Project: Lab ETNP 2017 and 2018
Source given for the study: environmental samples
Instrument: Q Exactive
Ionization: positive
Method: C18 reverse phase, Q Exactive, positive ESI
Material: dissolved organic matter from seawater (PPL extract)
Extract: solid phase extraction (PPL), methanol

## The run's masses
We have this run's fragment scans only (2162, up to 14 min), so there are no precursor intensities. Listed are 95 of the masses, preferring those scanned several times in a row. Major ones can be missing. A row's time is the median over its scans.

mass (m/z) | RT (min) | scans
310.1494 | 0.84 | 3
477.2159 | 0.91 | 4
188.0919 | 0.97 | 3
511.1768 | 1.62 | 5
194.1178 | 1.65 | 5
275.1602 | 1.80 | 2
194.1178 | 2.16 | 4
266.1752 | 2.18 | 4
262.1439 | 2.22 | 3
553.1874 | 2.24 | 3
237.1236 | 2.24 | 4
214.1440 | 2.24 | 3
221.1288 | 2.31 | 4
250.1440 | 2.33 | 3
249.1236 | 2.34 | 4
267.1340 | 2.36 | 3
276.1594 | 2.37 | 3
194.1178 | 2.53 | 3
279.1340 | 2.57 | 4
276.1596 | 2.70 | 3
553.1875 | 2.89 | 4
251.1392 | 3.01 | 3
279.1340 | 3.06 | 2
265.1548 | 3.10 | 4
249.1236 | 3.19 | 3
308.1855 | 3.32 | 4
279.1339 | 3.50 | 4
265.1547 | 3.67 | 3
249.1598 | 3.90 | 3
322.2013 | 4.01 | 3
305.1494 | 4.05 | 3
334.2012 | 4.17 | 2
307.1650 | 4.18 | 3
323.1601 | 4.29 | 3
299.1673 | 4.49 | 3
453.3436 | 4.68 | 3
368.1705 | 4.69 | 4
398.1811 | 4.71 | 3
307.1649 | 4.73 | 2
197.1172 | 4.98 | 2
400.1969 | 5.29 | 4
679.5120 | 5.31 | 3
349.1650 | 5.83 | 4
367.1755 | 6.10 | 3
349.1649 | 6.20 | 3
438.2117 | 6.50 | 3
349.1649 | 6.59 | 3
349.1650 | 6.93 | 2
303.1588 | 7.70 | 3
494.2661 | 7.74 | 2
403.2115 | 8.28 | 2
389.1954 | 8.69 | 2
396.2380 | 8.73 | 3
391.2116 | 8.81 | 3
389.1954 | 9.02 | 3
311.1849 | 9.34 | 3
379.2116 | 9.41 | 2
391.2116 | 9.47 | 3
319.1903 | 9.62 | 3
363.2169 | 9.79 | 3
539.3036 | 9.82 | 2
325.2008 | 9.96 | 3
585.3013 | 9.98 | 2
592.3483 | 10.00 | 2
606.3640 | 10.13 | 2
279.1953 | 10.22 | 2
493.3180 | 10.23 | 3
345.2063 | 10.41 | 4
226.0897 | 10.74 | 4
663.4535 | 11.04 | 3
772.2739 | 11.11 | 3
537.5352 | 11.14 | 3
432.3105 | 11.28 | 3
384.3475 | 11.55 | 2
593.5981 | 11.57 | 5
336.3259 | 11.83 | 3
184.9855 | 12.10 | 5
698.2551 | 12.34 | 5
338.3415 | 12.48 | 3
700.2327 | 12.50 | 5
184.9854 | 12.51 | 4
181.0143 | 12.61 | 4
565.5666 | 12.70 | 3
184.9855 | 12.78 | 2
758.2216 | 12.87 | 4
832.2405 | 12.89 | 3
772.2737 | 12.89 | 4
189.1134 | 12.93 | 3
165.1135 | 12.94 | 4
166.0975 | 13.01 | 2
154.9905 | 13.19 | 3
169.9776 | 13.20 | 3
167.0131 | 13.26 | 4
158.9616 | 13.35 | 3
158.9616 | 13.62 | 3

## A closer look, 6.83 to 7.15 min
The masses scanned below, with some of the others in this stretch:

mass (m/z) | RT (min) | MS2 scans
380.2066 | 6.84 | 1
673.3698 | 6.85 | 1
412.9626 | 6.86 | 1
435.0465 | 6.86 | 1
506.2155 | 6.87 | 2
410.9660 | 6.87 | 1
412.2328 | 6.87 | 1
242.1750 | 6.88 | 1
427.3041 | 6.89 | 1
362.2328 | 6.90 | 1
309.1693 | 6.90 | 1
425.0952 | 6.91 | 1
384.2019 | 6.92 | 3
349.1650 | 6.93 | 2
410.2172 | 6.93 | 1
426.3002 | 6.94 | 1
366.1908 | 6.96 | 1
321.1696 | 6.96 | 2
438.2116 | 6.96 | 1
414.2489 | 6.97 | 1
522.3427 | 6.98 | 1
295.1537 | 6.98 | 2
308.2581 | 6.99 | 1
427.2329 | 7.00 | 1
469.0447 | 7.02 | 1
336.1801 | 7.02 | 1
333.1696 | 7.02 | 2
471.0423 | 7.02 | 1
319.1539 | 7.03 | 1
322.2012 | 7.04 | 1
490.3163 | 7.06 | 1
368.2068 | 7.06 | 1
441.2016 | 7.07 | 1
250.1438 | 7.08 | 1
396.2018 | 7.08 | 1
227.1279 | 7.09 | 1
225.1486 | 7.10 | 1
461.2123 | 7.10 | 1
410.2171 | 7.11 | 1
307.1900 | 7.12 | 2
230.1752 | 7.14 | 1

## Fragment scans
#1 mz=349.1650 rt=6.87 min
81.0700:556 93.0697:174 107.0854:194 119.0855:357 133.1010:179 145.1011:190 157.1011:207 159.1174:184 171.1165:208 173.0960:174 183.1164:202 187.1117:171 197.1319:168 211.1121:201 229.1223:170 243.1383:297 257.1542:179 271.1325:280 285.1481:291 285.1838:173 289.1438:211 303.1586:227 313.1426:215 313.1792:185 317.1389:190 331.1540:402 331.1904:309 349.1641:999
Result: Ion formula C19H25O6+; adduct and structure open.
Peak formulas, by exact mass:
  349.1641 C19H25O6+ (precursor)
  331.1540 C19H23O5+ (H2O lost)
  317.1389 C18H21O5+ (CH4O lost)
  313.1426 C19H21O4+ (2 H2O lost)
  303.1586 C18H23O4+ (CH2O2 lost)
  289.1438 C17H21O4+ (C2H4O2 lost)
  285.1481 C18H21O3+ (CH2O2 + H2O lost)
  271.1325 C17H19O3+ (C2H6O3 lost)
  257.1542 C17H21O2+ (C2H4O4 lost)
  243.1383 C16H19O2+
  229.1223 C15H17O2+
  211.1121 C15H15O+
  197.1319 C15H17+
  187.1117 C13H15O+
  183.1164 C14H15+
  173.0960 C12H13O+
  171.1165 C13H15+
  159.1174 C12H15+
  157.1011 C12H13+
  119.0855 C9H11+
  107.0854 C8H11+
  93.0697 C7H9+
  81.0700 C6H9+

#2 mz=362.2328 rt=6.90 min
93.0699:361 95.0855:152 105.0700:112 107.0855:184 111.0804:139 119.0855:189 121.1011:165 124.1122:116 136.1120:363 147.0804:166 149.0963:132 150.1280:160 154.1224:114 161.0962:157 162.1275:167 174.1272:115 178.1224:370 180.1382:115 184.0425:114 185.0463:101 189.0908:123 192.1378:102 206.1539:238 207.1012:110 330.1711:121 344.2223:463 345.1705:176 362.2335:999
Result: Ion C21H32NO4+, likely [M+H]+ of C21H31NO4; structure open.
Peak formulas, by exact mass:
  362.2335 C21H32NO4+ (precursor)
  344.2223 C21H30NO3+ (H2O lost)
  207.1012 C12H15O3+
  206.1539 C13H20NO+
  192.1378 C12H18NO+
  189.0908 C12H13O2+
  185.0463 C11H7NO2+•
  180.1382 C11H18NO+
  178.1224 C11H16NO+
  174.1272 C12H16N+
  162.1275 C11H16N+
  161.0962 C11H13O+
  154.1224 C9H16NO+
  150.1280 C10H16N+
  149.0963 C10H13O+
  147.0804 C10H11O+
  136.1120 C9H14N+
  124.1122 C8H14N+
  119.0855 C9H11+
  111.0804 C7H11O+
  107.0855 C8H11+
  105.0700 C8H9+
  95.0855 C7H11+
  93.0699 C7H9+

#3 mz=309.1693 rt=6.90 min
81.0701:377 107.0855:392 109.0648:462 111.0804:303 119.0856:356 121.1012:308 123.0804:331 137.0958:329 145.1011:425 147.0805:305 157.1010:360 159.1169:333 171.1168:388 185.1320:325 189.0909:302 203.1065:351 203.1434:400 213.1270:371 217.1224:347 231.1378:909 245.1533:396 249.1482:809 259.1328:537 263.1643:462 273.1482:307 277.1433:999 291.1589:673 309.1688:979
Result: Ion formula C17H25O5+; adduct and structure open.
Peak formulas, by exact mass:
  309.1688 C17H25O5+ (precursor)
  291.1589 C17H23O4+ (H2O lost)
  277.1433 C16H21O4+ (CH4O lost)
  273.1482 C17H21O3+ (2 H2O lost)
  263.1643 C16H23O3+ (CH2O2 lost)
  259.1328 C16H19O3+
  249.1482 C15H21O3+ (C2H4O2 lost)
  245.1533 C16H21O2+ (CH2O2 + H2O lost)
  231.1378 C15H19O2+ (C2H6O3 lost)
  217.1224 C14H17O2+ (C3H8O3 lost)
  213.1270 C15H17O+
  203.1434 C14H19O+
  203.1065 C13H15O2+
  189.0909 C12H13O2+
  185.1320 C14H17+
  171.1168 C13H15+
  159.1169 C12H15+
  157.1010 C12H13+
  147.0805 C10H11O+
  137.0958 C9H13O+
  123.0804 C8H11O+
  119.0856 C9H11+
  111.0804 C7H11O+
  109.0648 C7H9O+
  107.0855 C8H11+
  81.0701 C6H9+

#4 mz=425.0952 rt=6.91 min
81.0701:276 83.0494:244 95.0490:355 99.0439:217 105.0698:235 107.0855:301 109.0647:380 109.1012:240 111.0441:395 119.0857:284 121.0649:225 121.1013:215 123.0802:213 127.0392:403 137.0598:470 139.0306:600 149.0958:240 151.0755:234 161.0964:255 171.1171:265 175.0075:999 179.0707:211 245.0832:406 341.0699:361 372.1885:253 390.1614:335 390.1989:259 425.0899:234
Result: Fragments with one fitting formula: 171.1171 C13H15+, 127.0392 C6H7O3+, 121.0649 C8H9O+, 119.0857 C9H11+, 111.0441 C6H7O2+, 109.1012 C8H13+, 109.0647 C7H9O+, 107.0855 C8H11+, 105.0698 C8H9+, 99.0439 C5H7O2+, 83.0494 C5H7O+, 81.0701 C6H9+. Formula: undetermined. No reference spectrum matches.

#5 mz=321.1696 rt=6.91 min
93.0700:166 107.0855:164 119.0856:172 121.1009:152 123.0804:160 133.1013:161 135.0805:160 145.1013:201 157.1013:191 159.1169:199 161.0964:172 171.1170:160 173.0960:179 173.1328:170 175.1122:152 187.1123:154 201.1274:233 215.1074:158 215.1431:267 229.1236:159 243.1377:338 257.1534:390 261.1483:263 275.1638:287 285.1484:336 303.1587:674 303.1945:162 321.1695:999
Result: Ion formula C18H25O5+; adduct and structure open.
Peak formulas, by exact mass:
  321.1695 C18H25O5+ (precursor)
  303.1587 C18H23O4+ (H2O lost)
  285.1484 C18H21O3+ (2 H2O lost)
  275.1638 C17H23O3+ (CH2O2 lost)
  261.1483 C16H21O3+ (C2H4O2 lost)
  257.1534 C17H21O2+ (CH2O2 + H2O lost)
  243.1377 C16H19O2+ (C2H6O3 lost)
  215.1431 C15H19O+
  215.1074 C14H15O2+
  201.1274 C14H17O+
  187.1123 C13H15O+
  175.1122 C12H15O+
  173.1328 C13H17+
  173.0960 C12H13O+
  171.1170 C13H15+
  161.0964 C11H13O+
  159.1169 C12H15+
  157.1013 C12H13+
  123.0804 C8H11O+
  119.0856 C9H11+
  107.0855 C8H11+
  93.0700 C7H9+

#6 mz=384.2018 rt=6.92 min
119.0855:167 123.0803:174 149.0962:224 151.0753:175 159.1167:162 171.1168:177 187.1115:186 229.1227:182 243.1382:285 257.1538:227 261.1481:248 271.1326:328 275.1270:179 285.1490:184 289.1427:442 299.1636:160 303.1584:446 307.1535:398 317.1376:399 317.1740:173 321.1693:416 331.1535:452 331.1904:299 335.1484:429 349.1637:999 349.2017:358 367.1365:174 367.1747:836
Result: Ion C19H30NO7+, likely [M+NH4]+ of C19H26O7; structure open.
Peak formulas, by exact mass:
  367.1747 C19H27O7+ (NH3 lost)
  349.1637 C19H25O6+ (H2O + NH3 lost)
  335.1484 C18H23O6+
  331.1535 C19H23O5+ (2 H2O + NH3 lost)
  321.1693 C18H25O5+ (CH5NO2 lost)
  317.1376 C18H21O5+
  307.1535 C17H23O5+ (C2H7NO2 lost)
  303.1584 C18H23O4+
  289.1427 C17H21O4+
  285.1490 C18H21O3+
  275.1270 C16H19O4+
  271.1326 C17H19O3+
  261.1481 C16H21O3+
  257.1538 C17H21O2+
  243.1382 C16H19O2+
  187.1115 C13H15O+
  171.1168 C13H15+
  159.1167 C12H15+
  151.0753 C9H11O2+
  149.0962 C10H13O+
  123.0803 C8H11O+
  119.0855 C9H11+

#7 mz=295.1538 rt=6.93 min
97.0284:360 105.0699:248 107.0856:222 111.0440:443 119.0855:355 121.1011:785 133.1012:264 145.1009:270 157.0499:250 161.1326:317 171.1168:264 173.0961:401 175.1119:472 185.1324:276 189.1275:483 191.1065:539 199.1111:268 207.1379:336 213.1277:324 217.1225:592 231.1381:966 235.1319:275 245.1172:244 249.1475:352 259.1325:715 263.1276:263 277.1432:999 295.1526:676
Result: Ion C16H23O5+, likely [M+H]+ of C16H22O5; structure open.
Peak formulas, by exact mass:
  295.1526 C16H23O5+ (precursor)
  277.1432 C16H21O4+ (H2O lost)
  263.1276 C15H19O4+ (CH4O lost)
  259.1325 C16H19O3+ (2 H2O lost)
  249.1475 C15H21O3+ (CH2O2 lost)
  245.1172 C15H17O3+
  235.1319 C14H19O3+ (C2H4O2 lost)
  231.1381 C15H19O2+ (CH2O2 + H2O lost)
  217.1225 C14H17O2+ (C2H6O3 lost)
  213.1277 C15H17O+
  207.1379 C13H19O2+ (C3H4O3 lost)
  199.1111 C14H15O+
  191.1065 C12H15O2+
  189.1275 C13H17O+
  185.1324 C14H17+
  175.1119 C12H15O+
  173.0961 C12H13O+
  171.1168 C13H15+
  161.1326 C12H17+
  157.0499 C7H9O4+
  119.0855 C9H11+
  111.0440 C6H7O2+
  107.0856 C8H11+
  105.0699 C8H9+
  97.0284 C5H5O2+

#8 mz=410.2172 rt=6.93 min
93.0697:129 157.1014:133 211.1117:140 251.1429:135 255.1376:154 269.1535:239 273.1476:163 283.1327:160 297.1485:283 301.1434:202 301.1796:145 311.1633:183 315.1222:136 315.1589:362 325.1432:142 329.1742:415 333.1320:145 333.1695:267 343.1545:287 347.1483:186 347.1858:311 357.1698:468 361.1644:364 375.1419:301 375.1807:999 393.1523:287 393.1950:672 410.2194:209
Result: Ion C21H32NO7+, likely [M+NH4]+ of C21H28O7; structure open.
Peak formulas, by exact mass:
  410.2194 C21H32NO7+ (precursor)
  375.1807 C21H27O6+ (H2O + NH3 lost)
  361.1644 C20H25O6+
  357.1698 C21H25O5+ (2 H2O + NH3 lost)
  347.1858 C20H27O5+ (CH5NO2 lost)
  347.1483 C19H23O6+
  343.1545 C20H23O5+
  333.1695 C19H25O5+ (C2H7NO2 lost)
  333.1320 C18H21O6+
  329.1742 C20H25O4+
  325.1432 C20H21O4+
  315.1589 C19H23O4+
  315.1222 C18H19O5+
  311.1633 C20H23O3+
  301.1796 C19H25O3+
  301.1434 C18H21O4+
  297.1485 C19H21O3+
  283.1327 C18H19O3+
  273.1476 C17H21O3+
  269.1535 C18H21O2+
  251.1429 C18H19O+
  211.1117 C15H15O+
  157.1014 C12H13+
  93.0697 C7H9+

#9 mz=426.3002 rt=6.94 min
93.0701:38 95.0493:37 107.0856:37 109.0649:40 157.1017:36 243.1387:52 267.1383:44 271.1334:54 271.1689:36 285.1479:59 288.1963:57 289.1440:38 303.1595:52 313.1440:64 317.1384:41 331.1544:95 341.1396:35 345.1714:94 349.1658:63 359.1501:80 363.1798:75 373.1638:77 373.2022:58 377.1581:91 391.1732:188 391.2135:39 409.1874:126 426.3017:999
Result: Fragments with one fitting formula: 157.1017 C12H13+, 109.0649 C7H9O+, 107.0856 C8H11+, 95.0493 C6H7O+, 93.0701 C7H9+. Formula: undetermined. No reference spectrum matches.

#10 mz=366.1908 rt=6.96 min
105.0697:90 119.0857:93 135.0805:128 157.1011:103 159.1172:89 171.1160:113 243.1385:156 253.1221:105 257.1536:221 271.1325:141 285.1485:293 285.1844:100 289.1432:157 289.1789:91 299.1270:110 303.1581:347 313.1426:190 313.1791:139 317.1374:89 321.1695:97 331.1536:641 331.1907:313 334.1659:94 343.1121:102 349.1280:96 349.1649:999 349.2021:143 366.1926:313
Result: Ion formula C19H28NO6+; adduct and structure open.
Peak formulas, by exact mass:
  366.1926 C19H28NO6+ (precursor)
  349.1649 C19H25O6+ (NH3 lost)
  334.1659 C18H24NO5+ (CH4O lost)
  331.1536 C19H23O5+ (H2O + NH3 lost)
  321.1695 C18H25O5+ (CH3NO lost)
  317.1374 C18H21O5+
  313.1426 C19H21O4+ (2 H2O + NH3 lost)
  303.1581 C18H23O4+ (CH5NO2 lost)
  299.1270 C18H19O4+
  289.1789 C18H25O3+ (CH3NO3 lost)
  289.1432 C17H21O4+ (C2H7NO2 lost)
  285.1485 C18H21O3+
  271.1325 C17H19O3+
  257.1536 C17H21O2+
  253.1221 C17H17O2+
  243.1385 C16H19O2+
  171.1160 C13H15+
  159.1172 C12H15+
  157.1011 C12H13+
  119.0857 C9H11+
  105.0697 C8H9+

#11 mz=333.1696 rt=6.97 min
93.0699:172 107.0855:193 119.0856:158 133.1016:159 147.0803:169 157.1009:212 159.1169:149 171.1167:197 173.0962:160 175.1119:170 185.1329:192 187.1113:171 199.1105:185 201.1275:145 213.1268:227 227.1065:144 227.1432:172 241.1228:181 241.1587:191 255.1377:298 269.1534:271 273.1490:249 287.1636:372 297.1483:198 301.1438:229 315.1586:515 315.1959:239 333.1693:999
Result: Ion formula C19H25O5+; adduct and structure open.
Peak formulas, by exact mass:
  333.1693 C19H25O5+ (precursor)
  315.1586 C19H23O4+ (H2O lost)
  301.1438 C18H21O4+ (CH4O lost)
  297.1483 C19H21O3+ (2 H2O lost)
  287.1636 C18H23O3+ (CH2O2 lost)
  273.1490 C17H21O3+ (C2H4O2 lost)
  269.1534 C18H21O2+ (CH2O2 + H2O lost)
  255.1377 C17H19O2+ (C2H6O3 lost)
  241.1587 C17H21O+ (C2H4O4 lost)
  241.1228 C16H17O2+ (C3H8O3 lost)
  227.1432 C16H19O+
  227.1065 C15H15O2+
  213.1268 C15H17O+
  201.1275 C14H17O+
  187.1113 C13H15O+
  185.1329 C14H17+
  175.1119 C12H15O+
  173.0962 C12H13O+
  171.1167 C13H15+
  159.1169 C12H15+
  157.1009 C12H13+
  147.0803 C10H11O+
  119.0856 C9H11+
  107.0855 C8H11+
  93.0699 C7H9+

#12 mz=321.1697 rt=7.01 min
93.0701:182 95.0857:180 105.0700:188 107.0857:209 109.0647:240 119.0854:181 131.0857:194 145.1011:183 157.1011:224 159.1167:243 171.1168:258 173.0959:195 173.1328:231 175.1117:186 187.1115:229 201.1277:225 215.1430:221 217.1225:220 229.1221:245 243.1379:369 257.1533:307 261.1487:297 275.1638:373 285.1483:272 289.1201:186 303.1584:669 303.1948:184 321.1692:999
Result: Ion formula C18H25O5+; adduct and structure open.
Peak formulas, by exact mass:
  321.1692 C18H25O5+ (precursor)
  303.1584 C18H23O4+ (H2O lost)
  285.1483 C18H21O3+ (2 H2O lost)
  275.1638 C17H23O3+ (CH2O2 lost)
  261.1487 C16H21O3+ (C2H4O2 lost)
  257.1533 C17H21O2+ (CH2O2 + H2O lost)
  243.1379 C16H19O2+ (C2H6O3 lost)
  229.1221 C15H17O2+ (C3H8O3 lost)
  217.1225 C14H17O2+
  215.1430 C15H19O+
  201.1277 C14H17O+
  187.1115 C13H15O+
  175.1117 C12H15O+
  173.1328 C13H17+
  173.0959 C12H13O+
  171.1168 C13H15+
  159.1167 C12H15+
  157.1011 C12H13+
  131.0857 C10H11+
  119.0854 C9H11+
  109.0647 C7H9O+
  107.0857 C8H11+
  105.0700 C8H9+
  95.0857 C7H11+
  93.0701 C7H9+

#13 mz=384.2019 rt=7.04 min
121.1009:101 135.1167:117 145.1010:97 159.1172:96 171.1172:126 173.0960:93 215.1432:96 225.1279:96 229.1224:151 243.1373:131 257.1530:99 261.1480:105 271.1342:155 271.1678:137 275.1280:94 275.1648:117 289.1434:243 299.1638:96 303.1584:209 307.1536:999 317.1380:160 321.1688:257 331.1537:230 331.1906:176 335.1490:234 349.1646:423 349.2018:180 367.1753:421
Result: Ion C19H30NO7+, likely [M+NH4]+ of C19H26O7; structure open.
Peak formulas, by exact mass:
  367.1753 C19H27O7+ (NH3 lost)
  349.1646 C19H25O6+ (H2O + NH3 lost)
  335.1490 C18H23O6+
  331.1537 C19H23O5+ (2 H2O + NH3 lost)
  321.1688 C18H25O5+ (CH5NO2 lost)
  317.1380 C18H21O5+
  307.1536 C17H23O5+ (C2H7NO2 lost)
  303.1584 C18H23O4+
  289.1434 C17H21O4+
  275.1648 C17H23O3+
  275.1280 C16H19O4+
  261.1480 C16H21O3+
  257.1530 C17H21O2+
  243.1373 C16H19O2+
  225.1279 C16H17O+
  215.1432 C15H19O+
  173.0960 C12H13O+
  171.1172 C13H15+
  159.1172 C12H15+
  135.1167 C10H15+

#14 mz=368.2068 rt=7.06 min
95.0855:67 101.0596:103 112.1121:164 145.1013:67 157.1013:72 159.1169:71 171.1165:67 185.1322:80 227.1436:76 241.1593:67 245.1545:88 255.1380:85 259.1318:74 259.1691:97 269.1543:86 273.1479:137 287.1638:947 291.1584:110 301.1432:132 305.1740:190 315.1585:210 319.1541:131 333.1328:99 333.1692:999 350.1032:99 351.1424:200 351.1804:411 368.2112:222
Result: Ion C19H30NO6+, likely [M+NH4]+ of C19H26O6; structure open.
Peak formulas, by exact mass:
  368.2112 C19H30NO6+ (precursor)
  351.1804 C19H27O6+ (NH3 lost)
  333.1692 C19H25O5+ (H2O + NH3 lost)
  319.1541 C18H23O5+
  315.1585 C19H23O4+ (2 H2O + NH3 lost)
  305.1740 C18H25O4+ (CH5NO2 lost)
  301.1432 C18H21O4+
  291.1584 C17H23O4+ (C2H7NO2 lost)
  287.1638 C18H23O3+
  273.1479 C17H21O3+
  269.1543 C18H21O2+
  259.1691 C17H23O2+
  259.1318 C16H19O3+
  255.1380 C17H19O2+
  245.1545 C16H21O2+
  241.1593 C17H21O+
  227.1436 C16H19O+
  185.1322 C14H17+
  171.1165 C13H15+
  159.1169 C12H15+
  157.1013 C12H13+
  101.0596 C5H9O2+
  95.0855 C7H11+

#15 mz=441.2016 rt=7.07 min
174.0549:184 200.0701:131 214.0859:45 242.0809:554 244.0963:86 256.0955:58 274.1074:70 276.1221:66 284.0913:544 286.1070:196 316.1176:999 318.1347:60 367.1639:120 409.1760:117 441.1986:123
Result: Best ion formula, uncertain: C24H29N2O6+.
Structure candidates for C24H28N2O6 [M+H]+, most likely first:
  Jerantinine B Acetate, CCC12CC(C(=O)OC)=C3Nc4cc(OC)c(OC(C)=O)cc4C34CCN(CC3OC31)C42 (19%)
  none of these (81%)
Peak formulas, by exact mass:
  441.1986 C24H29N2O6+ (precursor)
  409.1760 C23H25N2O5+ (CH4O lost)
  367.1639 C21H23N2O4+ (C3H6O2 lost)
  318.1347 C17H20NO5+
  316.1176 C17H18NO5+
  286.1070 C16H16NO4+
  284.0913 C16H14NO4+
  276.1221 C15H18NO4+
  274.1074 C15H16NO4+
  244.0963 C14H14NO3+
  242.0809 C14H12NO3+
  214.0859 C13H12NO2+
  200.0701 C12H10NO2+
  174.0549 C10H8NO2+

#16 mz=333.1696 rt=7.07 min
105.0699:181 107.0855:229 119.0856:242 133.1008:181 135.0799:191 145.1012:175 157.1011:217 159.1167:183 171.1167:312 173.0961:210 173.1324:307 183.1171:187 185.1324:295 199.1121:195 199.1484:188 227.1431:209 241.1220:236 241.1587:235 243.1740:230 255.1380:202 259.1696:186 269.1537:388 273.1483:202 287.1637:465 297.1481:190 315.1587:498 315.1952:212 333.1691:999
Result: Ion formula C19H25O5+; adduct and structure open.
Peak formulas, by exact mass:
  333.1691 C19H25O5+ (precursor)
  315.1587 C19H23O4+ (H2O lost)
  297.1481 C19H21O3+ (2 H2O lost)
  287.1637 C18H23O3+ (CH2O2 lost)
  273.1483 C17H21O3+ (C2H4O2 lost)
  269.1537 C18H21O2+ (CH2O2 + H2O lost)
  259.1696 C17H23O2+ (C2H2O3 lost)
  255.1380 C17H19O2+ (C2H6O3 lost)
  243.1740 C17H23O+ (C2H2O4 lost)
  241.1587 C17H21O+ (C2H4O4 lost)
  241.1220 C16H17O2+ (C3H8O3 lost)
  227.1431 C16H19O+
  199.1484 C15H19+
  199.1121 C14H15O+
  185.1324 C14H17+
  183.1171 C14H15+
  173.1324 C13H17+
  173.0961 C12H13O+
  171.1167 C13H15+
  159.1167 C12H15+
  157.1011 C12H13+
  119.0856 C9H11+
  107.0855 C8H11+
  105.0699 C8H9+

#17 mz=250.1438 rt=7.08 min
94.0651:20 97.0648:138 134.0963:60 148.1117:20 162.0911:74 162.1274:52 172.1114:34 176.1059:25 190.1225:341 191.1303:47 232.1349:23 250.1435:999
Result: Ion formula C14H20NO3+; adduct and structure open.
Peak formulas, by exact mass:
  250.1435 C14H20NO3+ (precursor)
  191.1303 C12H17NO+•
  190.1225 C12H16NO+ (C2H4O2 lost)
  172.1114 C12H14N+ (C2H6O3 lost)
  162.1274 C11H16N+ (C3H4O3 lost)
  162.0911 C10H12NO+ (C4H8O2 lost)
  148.1117 C10H14N+
  134.0963 C9H12N+
  97.0648 C6H9O+
  94.0651 C6H8N+

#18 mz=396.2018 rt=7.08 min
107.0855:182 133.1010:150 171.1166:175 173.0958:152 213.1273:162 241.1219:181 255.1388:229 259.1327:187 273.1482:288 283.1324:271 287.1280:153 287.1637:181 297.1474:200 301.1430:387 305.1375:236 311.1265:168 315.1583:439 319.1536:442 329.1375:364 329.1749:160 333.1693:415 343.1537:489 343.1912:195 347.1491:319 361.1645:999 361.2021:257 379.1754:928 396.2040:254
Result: Ion C20H30NO7+, likely [M+NH4]+ of C20H26O7; structure open.
Peak formulas, by exact mass:
  396.2040 C20H30NO7+ (precursor)
  379.1754 C20H27O7+ (NH3 lost)
  361.1645 C20H25O6+ (H2O + NH3 lost)
  347.1491 C19H23O6+
  343.1537 C20H23O5+ (2 H2O + NH3 lost)
  333.1693 C19H25O5+ (CH5NO2 lost)
  329.1375 C19H21O5+
  319.1536 C18H23O5+ (C2H7NO2 lost)
  315.1583 C19H23O4+
  311.1265 C19H19O4+
  305.1375 C17H21O5+ (C3H9NO2 lost)
  301.1430 C18H21O4+
  297.1474 C19H21O3+
  287.1637 C18H23O3+
  287.1280 C17H19O4+
  283.1324 C18H19O3+
  273.1482 C17H21O3+
  259.1327 C16H19O3+
  255.1388 C17H19O2+
  213.1273 C15H17O+
  173.0958 C12H13O+
  171.1166 C13H15+
  107.0855 C8H11+

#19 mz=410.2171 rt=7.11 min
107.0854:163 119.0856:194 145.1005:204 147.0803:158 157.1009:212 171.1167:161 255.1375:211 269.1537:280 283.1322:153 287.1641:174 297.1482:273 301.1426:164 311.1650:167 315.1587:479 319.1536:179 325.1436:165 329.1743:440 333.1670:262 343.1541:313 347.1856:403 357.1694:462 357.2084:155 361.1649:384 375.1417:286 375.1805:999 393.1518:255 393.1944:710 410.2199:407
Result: Ion C21H32NO7+, likely [M+NH4]+ of C21H28O7; structure open.
Peak formulas, by exact mass:
  410.2199 C21H32NO7+ (precursor)
  375.1805 C21H27O6+ (H2O + NH3 lost)
  361.1649 C20H25O6+
  357.1694 C21H25O5+ (2 H2O + NH3 lost)
  347.1856 C20H27O5+ (CH5NO2 lost)
  343.1541 C20H23O5+
  329.1743 C20H25O4+
  325.1436 C20H21O4+
  319.1536 C18H23O5+ (C3H9NO2 lost)
  315.1587 C19H23O4+
  311.1650 C20H23O3+
  301.1426 C18H21O4+
  297.1482 C19H21O3+
  287.1641 C18H23O3+
  283.1322 C18H19O3+
  269.1537 C18H21O2+
  171.1167 C13H15+
  157.1009 C12H13+
  147.0803 C10H11O+
  119.0856 C9H11+
  107.0854 C8H11+

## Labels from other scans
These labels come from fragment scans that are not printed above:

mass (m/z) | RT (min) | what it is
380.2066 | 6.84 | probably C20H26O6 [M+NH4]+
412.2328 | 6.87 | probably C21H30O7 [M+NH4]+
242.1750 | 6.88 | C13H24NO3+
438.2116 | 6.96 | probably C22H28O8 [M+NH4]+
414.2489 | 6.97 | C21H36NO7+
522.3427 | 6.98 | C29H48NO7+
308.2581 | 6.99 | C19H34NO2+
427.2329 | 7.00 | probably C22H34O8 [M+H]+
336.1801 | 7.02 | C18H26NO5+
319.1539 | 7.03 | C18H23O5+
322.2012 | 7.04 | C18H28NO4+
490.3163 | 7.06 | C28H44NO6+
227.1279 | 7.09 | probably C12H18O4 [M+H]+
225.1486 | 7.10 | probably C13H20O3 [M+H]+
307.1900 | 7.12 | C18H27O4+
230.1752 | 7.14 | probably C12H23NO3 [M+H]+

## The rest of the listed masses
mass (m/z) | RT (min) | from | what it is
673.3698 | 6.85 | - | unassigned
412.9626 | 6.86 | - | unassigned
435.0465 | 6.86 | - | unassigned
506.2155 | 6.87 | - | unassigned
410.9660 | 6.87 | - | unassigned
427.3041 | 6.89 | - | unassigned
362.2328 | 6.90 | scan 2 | probably C21H31NO4 [M+H]+
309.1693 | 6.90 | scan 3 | C17H25O5+
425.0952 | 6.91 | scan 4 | unassigned
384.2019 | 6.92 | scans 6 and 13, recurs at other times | probably C19H26O7 [M+NH4]+ (perhaps background, or a peak's tail)
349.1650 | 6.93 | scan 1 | C19H25O6+
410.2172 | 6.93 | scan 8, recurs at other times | probably C21H28O7 [M+NH4]+ (perhaps background, or a peak's tail)
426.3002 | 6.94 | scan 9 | unassigned
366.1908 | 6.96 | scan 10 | C19H28NO6+
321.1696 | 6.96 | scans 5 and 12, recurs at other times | C18H25O5+ (perhaps background, or a peak's tail)
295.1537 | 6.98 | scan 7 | probably C16H22O5 [M+H]+
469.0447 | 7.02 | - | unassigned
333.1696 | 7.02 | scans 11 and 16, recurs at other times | C19H25O5+ (perhaps background, or a peak's tail)
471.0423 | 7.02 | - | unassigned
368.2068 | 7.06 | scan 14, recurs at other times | probably C19H26O6 [M+NH4]+ (perhaps background, or a peak's tail)
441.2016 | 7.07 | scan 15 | tentatively C24H29N2O6+
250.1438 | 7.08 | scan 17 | C14H20NO3+
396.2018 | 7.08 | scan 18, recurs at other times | probably C20H26O7 [M+NH4]+ (perhaps background, or a peak's tail)
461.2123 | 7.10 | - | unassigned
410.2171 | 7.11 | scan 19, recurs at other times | probably C21H28O7 [M+NH4]+ (perhaps background, or a peak's tail)